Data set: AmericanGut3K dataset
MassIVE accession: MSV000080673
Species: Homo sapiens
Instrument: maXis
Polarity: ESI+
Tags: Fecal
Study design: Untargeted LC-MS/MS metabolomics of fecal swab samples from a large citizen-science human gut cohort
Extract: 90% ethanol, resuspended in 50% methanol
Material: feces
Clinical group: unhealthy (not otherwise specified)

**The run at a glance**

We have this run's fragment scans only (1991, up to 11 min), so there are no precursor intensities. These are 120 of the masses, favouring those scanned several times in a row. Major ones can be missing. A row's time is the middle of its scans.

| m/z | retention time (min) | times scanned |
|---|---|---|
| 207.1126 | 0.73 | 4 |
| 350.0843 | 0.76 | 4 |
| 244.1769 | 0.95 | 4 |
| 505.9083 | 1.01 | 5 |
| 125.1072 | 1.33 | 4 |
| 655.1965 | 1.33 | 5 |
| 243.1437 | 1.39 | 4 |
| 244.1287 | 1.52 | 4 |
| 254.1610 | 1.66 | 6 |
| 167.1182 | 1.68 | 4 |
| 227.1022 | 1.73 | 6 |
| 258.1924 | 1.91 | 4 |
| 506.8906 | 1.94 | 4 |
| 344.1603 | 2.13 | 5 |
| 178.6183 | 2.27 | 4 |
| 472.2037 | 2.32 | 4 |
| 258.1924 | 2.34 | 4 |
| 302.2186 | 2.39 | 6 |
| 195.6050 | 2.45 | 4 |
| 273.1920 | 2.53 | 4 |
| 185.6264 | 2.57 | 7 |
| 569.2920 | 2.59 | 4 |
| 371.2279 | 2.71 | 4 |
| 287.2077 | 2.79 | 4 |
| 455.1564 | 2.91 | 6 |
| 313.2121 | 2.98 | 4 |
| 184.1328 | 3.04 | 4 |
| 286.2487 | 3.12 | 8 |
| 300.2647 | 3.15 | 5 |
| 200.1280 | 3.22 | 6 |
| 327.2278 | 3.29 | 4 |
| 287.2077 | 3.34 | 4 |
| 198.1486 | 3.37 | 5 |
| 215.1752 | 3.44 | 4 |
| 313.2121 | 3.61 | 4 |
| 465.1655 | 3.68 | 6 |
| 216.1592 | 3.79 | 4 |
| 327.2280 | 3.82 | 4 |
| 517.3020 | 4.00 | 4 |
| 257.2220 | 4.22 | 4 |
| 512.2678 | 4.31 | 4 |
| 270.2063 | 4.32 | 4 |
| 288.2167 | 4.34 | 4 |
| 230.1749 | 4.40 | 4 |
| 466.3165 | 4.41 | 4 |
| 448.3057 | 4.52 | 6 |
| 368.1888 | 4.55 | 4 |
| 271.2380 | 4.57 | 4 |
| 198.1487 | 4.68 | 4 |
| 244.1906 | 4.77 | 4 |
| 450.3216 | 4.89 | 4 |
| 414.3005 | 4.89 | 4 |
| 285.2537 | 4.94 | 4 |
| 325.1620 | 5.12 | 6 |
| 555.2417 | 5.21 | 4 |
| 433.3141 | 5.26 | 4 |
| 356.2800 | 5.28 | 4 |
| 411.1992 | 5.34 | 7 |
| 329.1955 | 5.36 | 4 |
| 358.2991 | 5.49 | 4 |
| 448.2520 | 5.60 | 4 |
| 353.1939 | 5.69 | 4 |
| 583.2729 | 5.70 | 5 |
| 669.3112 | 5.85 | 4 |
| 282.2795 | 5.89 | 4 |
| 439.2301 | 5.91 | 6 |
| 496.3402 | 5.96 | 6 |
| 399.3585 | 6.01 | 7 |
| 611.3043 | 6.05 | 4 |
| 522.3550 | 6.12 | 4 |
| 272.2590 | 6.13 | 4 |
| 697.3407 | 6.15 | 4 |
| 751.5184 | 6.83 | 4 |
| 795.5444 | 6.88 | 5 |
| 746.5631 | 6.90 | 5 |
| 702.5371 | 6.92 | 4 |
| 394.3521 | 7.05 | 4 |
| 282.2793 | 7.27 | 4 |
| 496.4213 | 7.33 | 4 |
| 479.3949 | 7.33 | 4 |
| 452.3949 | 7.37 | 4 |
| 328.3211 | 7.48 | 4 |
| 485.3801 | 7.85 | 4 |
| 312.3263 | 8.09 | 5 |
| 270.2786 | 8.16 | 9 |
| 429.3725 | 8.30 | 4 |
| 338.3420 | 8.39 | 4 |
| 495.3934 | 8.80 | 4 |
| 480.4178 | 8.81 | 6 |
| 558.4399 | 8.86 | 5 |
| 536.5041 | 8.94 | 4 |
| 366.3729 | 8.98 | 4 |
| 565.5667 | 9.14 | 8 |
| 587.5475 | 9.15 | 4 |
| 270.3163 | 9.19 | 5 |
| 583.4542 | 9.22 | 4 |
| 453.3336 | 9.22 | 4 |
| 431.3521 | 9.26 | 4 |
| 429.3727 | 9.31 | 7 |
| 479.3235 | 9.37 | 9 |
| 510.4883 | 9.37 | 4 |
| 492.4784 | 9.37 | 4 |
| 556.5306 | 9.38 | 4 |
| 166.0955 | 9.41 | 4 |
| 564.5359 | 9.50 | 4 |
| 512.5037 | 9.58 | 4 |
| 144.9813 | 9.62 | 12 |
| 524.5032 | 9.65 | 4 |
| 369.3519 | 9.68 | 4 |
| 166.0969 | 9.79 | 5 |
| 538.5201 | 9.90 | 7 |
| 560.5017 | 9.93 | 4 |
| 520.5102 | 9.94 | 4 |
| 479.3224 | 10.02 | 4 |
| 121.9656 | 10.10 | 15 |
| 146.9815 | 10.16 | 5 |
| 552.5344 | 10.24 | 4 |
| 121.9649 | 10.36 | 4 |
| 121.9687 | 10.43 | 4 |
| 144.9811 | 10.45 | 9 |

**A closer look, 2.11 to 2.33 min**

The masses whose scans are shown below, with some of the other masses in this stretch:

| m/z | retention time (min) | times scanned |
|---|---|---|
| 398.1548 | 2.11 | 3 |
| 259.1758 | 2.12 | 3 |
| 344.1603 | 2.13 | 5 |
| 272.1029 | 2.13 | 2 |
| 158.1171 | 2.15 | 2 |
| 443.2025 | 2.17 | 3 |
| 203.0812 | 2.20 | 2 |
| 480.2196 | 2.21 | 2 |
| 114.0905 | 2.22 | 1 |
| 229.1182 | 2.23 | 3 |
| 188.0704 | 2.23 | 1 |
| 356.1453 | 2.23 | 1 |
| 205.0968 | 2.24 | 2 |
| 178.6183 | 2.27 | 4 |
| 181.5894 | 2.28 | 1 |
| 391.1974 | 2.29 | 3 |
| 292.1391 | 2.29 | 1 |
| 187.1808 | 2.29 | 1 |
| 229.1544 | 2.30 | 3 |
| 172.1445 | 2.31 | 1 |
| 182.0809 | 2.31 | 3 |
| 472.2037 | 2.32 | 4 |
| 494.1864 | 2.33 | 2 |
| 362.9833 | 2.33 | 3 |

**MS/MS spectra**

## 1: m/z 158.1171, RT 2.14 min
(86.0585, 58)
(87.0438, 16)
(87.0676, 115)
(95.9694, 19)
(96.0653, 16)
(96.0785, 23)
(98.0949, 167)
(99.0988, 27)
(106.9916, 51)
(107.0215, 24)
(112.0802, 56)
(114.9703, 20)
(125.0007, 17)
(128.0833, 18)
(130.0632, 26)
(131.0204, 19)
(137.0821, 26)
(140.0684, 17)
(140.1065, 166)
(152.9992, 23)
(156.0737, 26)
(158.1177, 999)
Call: Composition C8H16NO2+; not identified further. A better scan would help confirm this.

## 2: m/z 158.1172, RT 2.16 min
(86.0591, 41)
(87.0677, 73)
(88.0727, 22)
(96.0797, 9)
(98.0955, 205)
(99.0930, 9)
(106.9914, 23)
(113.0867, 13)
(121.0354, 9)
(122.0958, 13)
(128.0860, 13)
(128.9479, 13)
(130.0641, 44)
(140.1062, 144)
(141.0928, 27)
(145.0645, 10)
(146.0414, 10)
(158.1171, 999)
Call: Likely formula C8H15NO2 ([M+H]+, ion C8H16NO2+). A better scan would help confirm this. Estimated probability 0.80.
Annotated peaks:
- 158.1171: precursor
- 140.1062: C8H14NO+ (loss of H2O)
- 122.0958: C8H12N+ (loss of 2 H2O)
- 98.0955: C6H12N+ (loss of C2H4O2)
- 96.0797: C6H10N+ (loss of C2H6O2)
- 86.0591: C4H8NO+ (loss of C4H8O)

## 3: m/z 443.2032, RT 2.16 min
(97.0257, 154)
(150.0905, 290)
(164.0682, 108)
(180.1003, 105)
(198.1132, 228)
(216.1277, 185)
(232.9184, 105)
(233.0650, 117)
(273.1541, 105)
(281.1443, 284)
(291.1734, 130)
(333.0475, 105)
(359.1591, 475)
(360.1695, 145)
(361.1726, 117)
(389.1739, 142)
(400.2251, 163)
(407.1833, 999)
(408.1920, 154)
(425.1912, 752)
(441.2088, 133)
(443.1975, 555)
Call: Mass differences fit H2O to 425.1912.

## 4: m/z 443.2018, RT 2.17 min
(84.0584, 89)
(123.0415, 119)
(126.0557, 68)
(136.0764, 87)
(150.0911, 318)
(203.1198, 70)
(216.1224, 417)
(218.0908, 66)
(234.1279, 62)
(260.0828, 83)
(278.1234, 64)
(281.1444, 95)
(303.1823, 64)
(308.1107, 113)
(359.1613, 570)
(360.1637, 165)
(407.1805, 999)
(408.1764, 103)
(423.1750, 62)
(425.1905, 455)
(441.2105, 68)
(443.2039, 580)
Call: Ion formula probably C23H32NaO7+. A better scan would help confirm this. Estimated probability 0.81.
Annotated peaks:
- 443.2039: precursor
- 425.1905: C23H30NaO6+ (loss of H2O)
- 123.0415: C5H8NaO2+

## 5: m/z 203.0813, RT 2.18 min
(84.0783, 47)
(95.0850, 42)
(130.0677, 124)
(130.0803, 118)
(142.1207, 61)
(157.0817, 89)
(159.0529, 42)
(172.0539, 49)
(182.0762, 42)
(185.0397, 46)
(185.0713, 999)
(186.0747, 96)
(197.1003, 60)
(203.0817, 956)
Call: Likely formula C11H10N2O2 ([M+H]+, ion C11H11N2O2+). Estimated probability 0.90.
Annotated peaks:
- 203.0817: precursor
- 185.0713: C11H9N2O+ (loss of H2O)
Possible structures for C11H10N2O2 [M+H]+ (probability):
- Vasicinone, O=c1c2ccccc2nc2n1CCC2O 0.39
- not listed 0.61

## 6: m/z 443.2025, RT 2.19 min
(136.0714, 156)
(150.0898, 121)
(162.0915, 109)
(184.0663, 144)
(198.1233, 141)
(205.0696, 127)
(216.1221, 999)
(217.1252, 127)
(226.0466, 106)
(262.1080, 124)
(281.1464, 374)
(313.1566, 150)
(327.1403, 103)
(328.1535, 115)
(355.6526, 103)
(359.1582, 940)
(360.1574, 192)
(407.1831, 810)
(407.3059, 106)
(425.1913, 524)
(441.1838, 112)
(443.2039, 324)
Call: Ion formula probably C23H32NaO7+. A better scan would help confirm this.

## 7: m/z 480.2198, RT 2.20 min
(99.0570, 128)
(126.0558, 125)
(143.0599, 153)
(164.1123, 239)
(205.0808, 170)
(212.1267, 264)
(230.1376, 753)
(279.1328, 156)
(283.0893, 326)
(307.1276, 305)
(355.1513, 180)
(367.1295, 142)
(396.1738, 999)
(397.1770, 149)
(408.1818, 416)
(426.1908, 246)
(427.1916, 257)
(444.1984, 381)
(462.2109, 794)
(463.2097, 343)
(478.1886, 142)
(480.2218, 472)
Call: Ion formula probably C19H34N3O11+. A better scan would help confirm this.

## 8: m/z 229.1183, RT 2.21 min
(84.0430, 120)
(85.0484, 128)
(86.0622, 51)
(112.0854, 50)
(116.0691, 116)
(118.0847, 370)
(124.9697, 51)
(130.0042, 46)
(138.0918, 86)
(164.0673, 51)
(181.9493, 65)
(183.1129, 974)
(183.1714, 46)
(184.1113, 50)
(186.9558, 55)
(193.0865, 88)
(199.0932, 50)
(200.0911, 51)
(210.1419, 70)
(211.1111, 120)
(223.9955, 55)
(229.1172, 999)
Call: Likely formula C10H16N2O4 ([M+H]+, ion C10H17N2O4+). Estimated probability 0.94.
Annotated peaks:
- 229.1172: precursor
- 200.0911: C9H14NO4+ (loss of CH3N)
- 183.1129: C9H15N2O2+ (loss of CH2O2)
- 138.0918: C8H12NO+ (loss of C2H5NO3)
Possible structures for C10H16N2O4 [M+H]+ (probability):
- Pyroglutamylvaline, CC(C)C(NC(=O)C1CCC(=O)N1)C(=O)O 0.43
- not listed 0.57

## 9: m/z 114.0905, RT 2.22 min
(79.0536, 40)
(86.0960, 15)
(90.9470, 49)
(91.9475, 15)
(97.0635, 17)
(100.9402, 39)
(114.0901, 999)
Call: Likely inorganic or metal-containing ion. A better scan would help confirm this. Estimated probability 0.69.

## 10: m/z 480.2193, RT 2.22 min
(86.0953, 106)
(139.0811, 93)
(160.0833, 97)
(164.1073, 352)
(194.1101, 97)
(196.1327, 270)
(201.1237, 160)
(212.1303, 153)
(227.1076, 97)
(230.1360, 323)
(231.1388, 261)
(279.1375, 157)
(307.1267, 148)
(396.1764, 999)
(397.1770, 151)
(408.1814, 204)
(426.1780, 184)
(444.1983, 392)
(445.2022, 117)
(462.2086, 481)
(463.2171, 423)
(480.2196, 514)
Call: Mass differences fit H2O to 462.2086, 2 H2O to 444.1983. Small ions: 164.1073 C10H14NO+, 86.0953 C5H12N+.

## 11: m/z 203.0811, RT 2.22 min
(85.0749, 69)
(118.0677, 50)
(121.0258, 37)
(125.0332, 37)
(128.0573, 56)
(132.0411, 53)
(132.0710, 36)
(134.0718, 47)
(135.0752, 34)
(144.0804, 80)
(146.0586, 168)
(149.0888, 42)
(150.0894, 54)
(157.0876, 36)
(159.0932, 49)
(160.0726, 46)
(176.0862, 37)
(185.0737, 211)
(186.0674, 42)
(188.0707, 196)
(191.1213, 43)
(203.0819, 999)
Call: Ion formula probably C11H11N2O2+.

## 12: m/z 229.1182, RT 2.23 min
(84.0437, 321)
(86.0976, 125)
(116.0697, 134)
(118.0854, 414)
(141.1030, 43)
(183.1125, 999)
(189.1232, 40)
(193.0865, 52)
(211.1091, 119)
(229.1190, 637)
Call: Tentatively Pyroglutamylvaline, CC(C)C(NC(=O)C1CCC(=O)N1)C(=O)O or a related isomer (C10H16N2O4, [M+H]+). Estimated probability 0.59.
Annotated peaks:
- 229.1190: precursor
- 183.1125: C9H15N2O2+ (loss of CH2O2)
- 118.0854: C5H12NO2+
- 116.0697: C5H10NO2+
- 84.0437: C4H6NO+

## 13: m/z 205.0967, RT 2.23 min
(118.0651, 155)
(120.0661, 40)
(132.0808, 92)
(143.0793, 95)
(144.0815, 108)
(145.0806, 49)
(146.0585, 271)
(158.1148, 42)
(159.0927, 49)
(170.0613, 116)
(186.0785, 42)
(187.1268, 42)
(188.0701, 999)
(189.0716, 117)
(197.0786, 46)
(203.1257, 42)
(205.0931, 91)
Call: [M+H]+ of C11H12N2O2, probably Tryptophan, NC(Cc1c[nH]c2ccccc12)C(=O)O. A better scan would help confirm this. Estimated probability 0.87.
Annotated peaks:
- 188.0701: C11H10NO2+ (loss of NH3)
- 132.0808: C9H10N+ (loss of C2H3NO2)
- 118.0651: C8H8N+ (loss of C3H5NO2)
Possible structures for C11H12N2O2 [M+H]+ (probability):
- Tryptophan, NC(Cc1c[nH]c2ccccc12)C(=O)O 0.87
- not listed 0.13

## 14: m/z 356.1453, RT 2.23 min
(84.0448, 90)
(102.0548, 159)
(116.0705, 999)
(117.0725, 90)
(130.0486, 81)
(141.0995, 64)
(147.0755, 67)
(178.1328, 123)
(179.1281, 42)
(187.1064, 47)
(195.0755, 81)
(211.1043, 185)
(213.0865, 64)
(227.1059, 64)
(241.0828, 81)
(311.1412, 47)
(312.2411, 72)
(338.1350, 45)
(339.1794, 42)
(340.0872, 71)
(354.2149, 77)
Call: Likely formula C15H21N3O7 ([M+H]+, ion C15H22N3O7+). Estimated probability 0.79.
Annotated peaks:
- 338.1350: C15H20N3O6+ (loss of H2O)
- 213.0865: C9H13N2O4+
- 195.0755: C9H11N2O3+
- 187.1064: C8H15N2O3+
- 178.1328: C10H16N3+
- 147.0755: C5H11N2O3+
- 130.0486: C5H8NO3+
- 116.0705: C5H10NO2+
- 102.0548: C4H8NO2+
- 84.0448: C4H6NO+

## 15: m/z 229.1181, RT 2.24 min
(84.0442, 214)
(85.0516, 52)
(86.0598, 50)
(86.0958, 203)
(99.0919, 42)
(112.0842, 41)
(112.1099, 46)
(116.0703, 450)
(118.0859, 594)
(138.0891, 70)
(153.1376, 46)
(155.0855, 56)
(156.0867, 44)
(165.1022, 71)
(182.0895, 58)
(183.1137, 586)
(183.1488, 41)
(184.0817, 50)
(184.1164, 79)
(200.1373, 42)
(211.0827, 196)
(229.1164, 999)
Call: Tentatively Pyroglutamylvaline, CC(C)C(NC(=O)C1CCC(=O)N1)C(=O)O or a related isomer (C10H16N2O4, [M+H]+). Estimated probability 0.57. Class: Carboxylic acids and derivatives.
Annotated peaks:
- 229.1164: precursor
- 211.0827: C10H13NO4+•
- 165.1022: C9H13N2O+ (loss of CH2O2 + H2O)
- 118.0859: C5H12NO2+
- 116.0703: C5H10NO2+
- 99.0919: C5H11N2+
- 86.0958: C5H12N+
- 86.0598: C4H8NO+
- 84.0442: C4H6NO+

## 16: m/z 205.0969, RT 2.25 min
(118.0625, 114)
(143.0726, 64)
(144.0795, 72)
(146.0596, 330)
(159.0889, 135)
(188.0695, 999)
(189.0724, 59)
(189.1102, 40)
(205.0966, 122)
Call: [M+H]+ of C11H12N2O2, probably Tryptophan, NC(Cc1c[nH]c2ccccc12)C(=O)O. Estimated probability 0.87. Class: Indoles and derivatives. A better scan would help confirm this.
Annotated peaks:
- 205.0966: precursor
- 188.0695: C11H10NO2+ (loss of NH3)
- 146.0596: C9H8NO+ (loss of C2H5NO)
- 144.0795: C10H10N+ (loss of CH3NO2)
Possible structures for C11H12N2O2 [M+H]+ (probability):
- Tryptophan, NC(Cc1c[nH]c2ccccc12)C(=O)O 0.87
- not listed 0.13

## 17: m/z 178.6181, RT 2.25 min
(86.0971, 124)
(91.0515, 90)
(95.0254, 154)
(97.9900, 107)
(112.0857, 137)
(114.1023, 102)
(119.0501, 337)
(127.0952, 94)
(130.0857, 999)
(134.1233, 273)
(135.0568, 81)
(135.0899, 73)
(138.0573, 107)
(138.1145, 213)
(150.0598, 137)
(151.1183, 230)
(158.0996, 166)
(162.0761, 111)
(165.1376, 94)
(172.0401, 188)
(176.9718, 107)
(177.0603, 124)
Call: No annotation.

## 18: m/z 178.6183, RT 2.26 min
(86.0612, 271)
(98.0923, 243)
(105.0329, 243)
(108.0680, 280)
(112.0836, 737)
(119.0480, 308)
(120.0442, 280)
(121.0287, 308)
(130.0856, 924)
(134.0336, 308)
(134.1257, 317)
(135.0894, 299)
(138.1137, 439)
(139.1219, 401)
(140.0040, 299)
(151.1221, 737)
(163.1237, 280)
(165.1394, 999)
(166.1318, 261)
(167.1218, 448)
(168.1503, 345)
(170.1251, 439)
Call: No annotation.

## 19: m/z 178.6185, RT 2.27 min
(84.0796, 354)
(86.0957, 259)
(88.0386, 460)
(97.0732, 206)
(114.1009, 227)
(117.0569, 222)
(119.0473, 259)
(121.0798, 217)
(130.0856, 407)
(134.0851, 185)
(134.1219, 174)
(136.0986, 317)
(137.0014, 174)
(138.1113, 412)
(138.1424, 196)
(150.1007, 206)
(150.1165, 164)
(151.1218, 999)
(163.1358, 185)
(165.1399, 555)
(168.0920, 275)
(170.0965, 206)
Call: No confident match or formula.

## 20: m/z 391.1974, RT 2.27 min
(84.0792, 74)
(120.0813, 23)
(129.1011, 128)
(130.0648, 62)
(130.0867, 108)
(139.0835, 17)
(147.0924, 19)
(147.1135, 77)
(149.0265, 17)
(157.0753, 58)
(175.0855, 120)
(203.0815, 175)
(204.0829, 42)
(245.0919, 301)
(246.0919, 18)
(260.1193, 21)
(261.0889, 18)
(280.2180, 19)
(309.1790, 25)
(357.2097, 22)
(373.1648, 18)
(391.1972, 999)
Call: Likely formula C19H26N4O5 ([M+H]+, ion C19H27N4O5+). Estimated probability 0.93.
Annotated peaks:
- 391.1972: precursor
- 309.1790: C16H25N2O4+ (loss of C3H2N2O)
- 246.0919: C17H12NO+
- 245.0919: C13H13N2O3+
- 203.0815: C11H11N2O2+
- 175.0855: C10H11N2O+
- 157.0753: C10H9N2+
- 130.0867: C6H12NO2+
- 130.0648: C9H8N+
- 129.1011: C6H13N2O+
- 120.0813: C8H10N+
Possible structures for C19H26N4O5 [M+H]+ (probability):
- NCCCCC(NC(=O)CC1NC(=O)C(Cc2ccccc2)NC1=O)C(=O)O (in silico) 0.19
- not listed 0.81

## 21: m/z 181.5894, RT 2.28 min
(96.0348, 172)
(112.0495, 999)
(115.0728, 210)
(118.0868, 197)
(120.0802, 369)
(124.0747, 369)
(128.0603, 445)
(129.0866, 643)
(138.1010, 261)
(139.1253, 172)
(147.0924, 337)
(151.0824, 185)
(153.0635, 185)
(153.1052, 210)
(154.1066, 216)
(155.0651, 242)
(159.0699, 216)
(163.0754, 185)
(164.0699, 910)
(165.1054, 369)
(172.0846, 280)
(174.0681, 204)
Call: Not annotated.

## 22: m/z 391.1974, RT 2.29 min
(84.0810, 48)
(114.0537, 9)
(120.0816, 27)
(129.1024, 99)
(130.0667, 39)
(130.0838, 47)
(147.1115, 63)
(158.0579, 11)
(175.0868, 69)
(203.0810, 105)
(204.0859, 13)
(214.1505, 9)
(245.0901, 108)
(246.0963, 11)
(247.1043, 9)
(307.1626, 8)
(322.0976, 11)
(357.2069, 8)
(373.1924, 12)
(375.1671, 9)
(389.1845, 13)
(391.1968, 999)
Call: Likely formula C19H26N4O5 ([M+H]+, ion C19H27N4O5+). Estimated probability 0.94.
Annotated peaks:
- 391.1968: precursor
- 375.1671: C18H23N4O5+ (loss of CH4)
- 307.1626: C16H23N2O4+ (loss of C3H4N2O)
- 245.0901: C13H13N2O3+
- 203.0810: C11H11N2O2+
- 175.0868: C10H11N2O+
- 158.0579: C8H6N4+•
- 147.1115: C6H15N2O2+
- 129.1024: C6H13N2O+
- 114.0537: C5H8NO2+
- 84.0810: C5H10N+
Possible structures for C19H26N4O5 [M+H]+ (probability):
- NCCCCC(NC(=O)CC1NC(=O)C(Cc2ccccc2)NC1=O)C(=O)O (in silico) 0.19
- not listed 0.81

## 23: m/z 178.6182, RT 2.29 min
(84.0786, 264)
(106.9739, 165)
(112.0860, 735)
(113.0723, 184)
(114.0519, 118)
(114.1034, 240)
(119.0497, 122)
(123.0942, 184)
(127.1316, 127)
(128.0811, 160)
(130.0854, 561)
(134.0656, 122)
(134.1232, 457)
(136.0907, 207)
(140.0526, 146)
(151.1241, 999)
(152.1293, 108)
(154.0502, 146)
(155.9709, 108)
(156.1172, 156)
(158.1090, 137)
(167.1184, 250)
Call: Unassigned.

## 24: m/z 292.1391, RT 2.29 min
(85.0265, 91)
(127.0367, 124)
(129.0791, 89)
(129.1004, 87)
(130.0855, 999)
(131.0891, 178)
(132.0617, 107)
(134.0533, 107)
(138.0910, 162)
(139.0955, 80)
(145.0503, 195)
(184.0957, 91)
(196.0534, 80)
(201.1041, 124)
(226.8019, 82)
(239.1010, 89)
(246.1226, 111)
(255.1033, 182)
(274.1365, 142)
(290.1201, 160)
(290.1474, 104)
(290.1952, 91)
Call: Mass differences fit C6H10O5 to 130.0855. Small ions: 138.0910 C8H12NO+.

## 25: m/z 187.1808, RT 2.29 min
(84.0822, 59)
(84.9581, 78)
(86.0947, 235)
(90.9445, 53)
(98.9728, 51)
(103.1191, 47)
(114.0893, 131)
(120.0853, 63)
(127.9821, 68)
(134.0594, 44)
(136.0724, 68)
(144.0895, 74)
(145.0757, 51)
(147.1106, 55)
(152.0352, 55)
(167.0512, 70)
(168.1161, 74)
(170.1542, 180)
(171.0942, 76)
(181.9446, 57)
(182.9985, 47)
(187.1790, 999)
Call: Likely formula C10H22N2O ([M+H]+, ion C10H23N2O+).

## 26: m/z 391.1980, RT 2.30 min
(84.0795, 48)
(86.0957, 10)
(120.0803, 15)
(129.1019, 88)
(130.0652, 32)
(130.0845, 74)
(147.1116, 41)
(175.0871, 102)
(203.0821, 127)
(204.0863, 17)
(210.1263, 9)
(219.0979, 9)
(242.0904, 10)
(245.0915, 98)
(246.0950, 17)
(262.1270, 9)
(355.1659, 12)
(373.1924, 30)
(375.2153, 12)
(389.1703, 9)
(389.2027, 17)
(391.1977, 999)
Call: Likely formula C19H26N4O5 ([M+H]+, ion C19H27N4O5+). Estimated probability 0.92. Class: Carboxylic acids and derivatives.
Annotated peaks:
- 391.1977: precursor
- 245.0915: C13H13N2O3+
- 242.0904: C13H12N3O2+
- 219.0979: C8H15N2O5+
- 210.1263: C15H16N+
- 147.1116: C6H15N2O2+
- 130.0652: C9H8N+
- 129.1019: C6H13N2O+
- 120.0803: C8H10N+
- 86.0957: C5H12N+
- 84.0795: C5H10N+
Possible structures for C19H26N4O5 [M+H]+ (probability):
- NCCCCC(NC(=O)CC1NC(=O)C(Cc2ccccc2)NC1=O)C(=O)O (in silico) 0.19
- not listed 0.81

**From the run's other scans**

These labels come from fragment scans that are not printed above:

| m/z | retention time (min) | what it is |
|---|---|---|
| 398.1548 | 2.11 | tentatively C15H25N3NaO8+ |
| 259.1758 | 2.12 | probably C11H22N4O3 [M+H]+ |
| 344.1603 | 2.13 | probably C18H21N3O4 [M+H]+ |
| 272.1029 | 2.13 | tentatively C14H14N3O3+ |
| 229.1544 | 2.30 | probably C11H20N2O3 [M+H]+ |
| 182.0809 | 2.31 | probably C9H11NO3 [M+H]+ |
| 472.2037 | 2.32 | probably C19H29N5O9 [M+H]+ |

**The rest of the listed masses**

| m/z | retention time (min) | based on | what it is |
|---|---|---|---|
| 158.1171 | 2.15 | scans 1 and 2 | probably C8H15NO2 [M+H]+ |
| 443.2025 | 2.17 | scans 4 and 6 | tentatively C23H32NaO7+ |
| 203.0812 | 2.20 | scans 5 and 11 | probably C11H10N2O2 [M+H]+ |
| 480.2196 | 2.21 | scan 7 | tentatively C19H34N3O11+ |
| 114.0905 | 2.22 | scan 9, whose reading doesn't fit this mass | no label |
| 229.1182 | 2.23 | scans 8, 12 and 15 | tentatively Pyroglutamylvaline or an isomer, C10H16N2O4 [M+H]+ |
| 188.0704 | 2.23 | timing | probably [M+H-NH3]+ of the molecule that gives 205.0968 (likely Tryptophan) |
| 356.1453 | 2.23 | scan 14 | probably C15H21N3O7 [M+H]+ |
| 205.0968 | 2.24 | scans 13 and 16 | likely Tryptophan, C11H12N2O2 [M+H]+ |
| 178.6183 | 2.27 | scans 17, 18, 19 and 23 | no label |
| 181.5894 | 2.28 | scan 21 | no label |
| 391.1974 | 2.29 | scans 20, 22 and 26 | probably C19H26N4O5 [M+H]+ |
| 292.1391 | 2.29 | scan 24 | no label |
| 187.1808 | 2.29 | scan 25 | probably C10H22N2O [M+H]+ |
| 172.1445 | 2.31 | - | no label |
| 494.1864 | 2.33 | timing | probably [M+Na]+ of the molecule that gives 472.2037 (C19H29N5O9) |
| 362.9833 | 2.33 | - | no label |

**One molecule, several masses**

- At 2.24 min, 2 masses probably come from one molecule, likely Tryptophan (C11H12N2O2): 205.0968 [M+H]+ and 188.0704 [M+H-NH3]+.
- At 2.32 min, 2 masses probably come from one molecule, C19H29N5O9: 472.2037 [M+H]+ and 494.1864 [M+Na]+.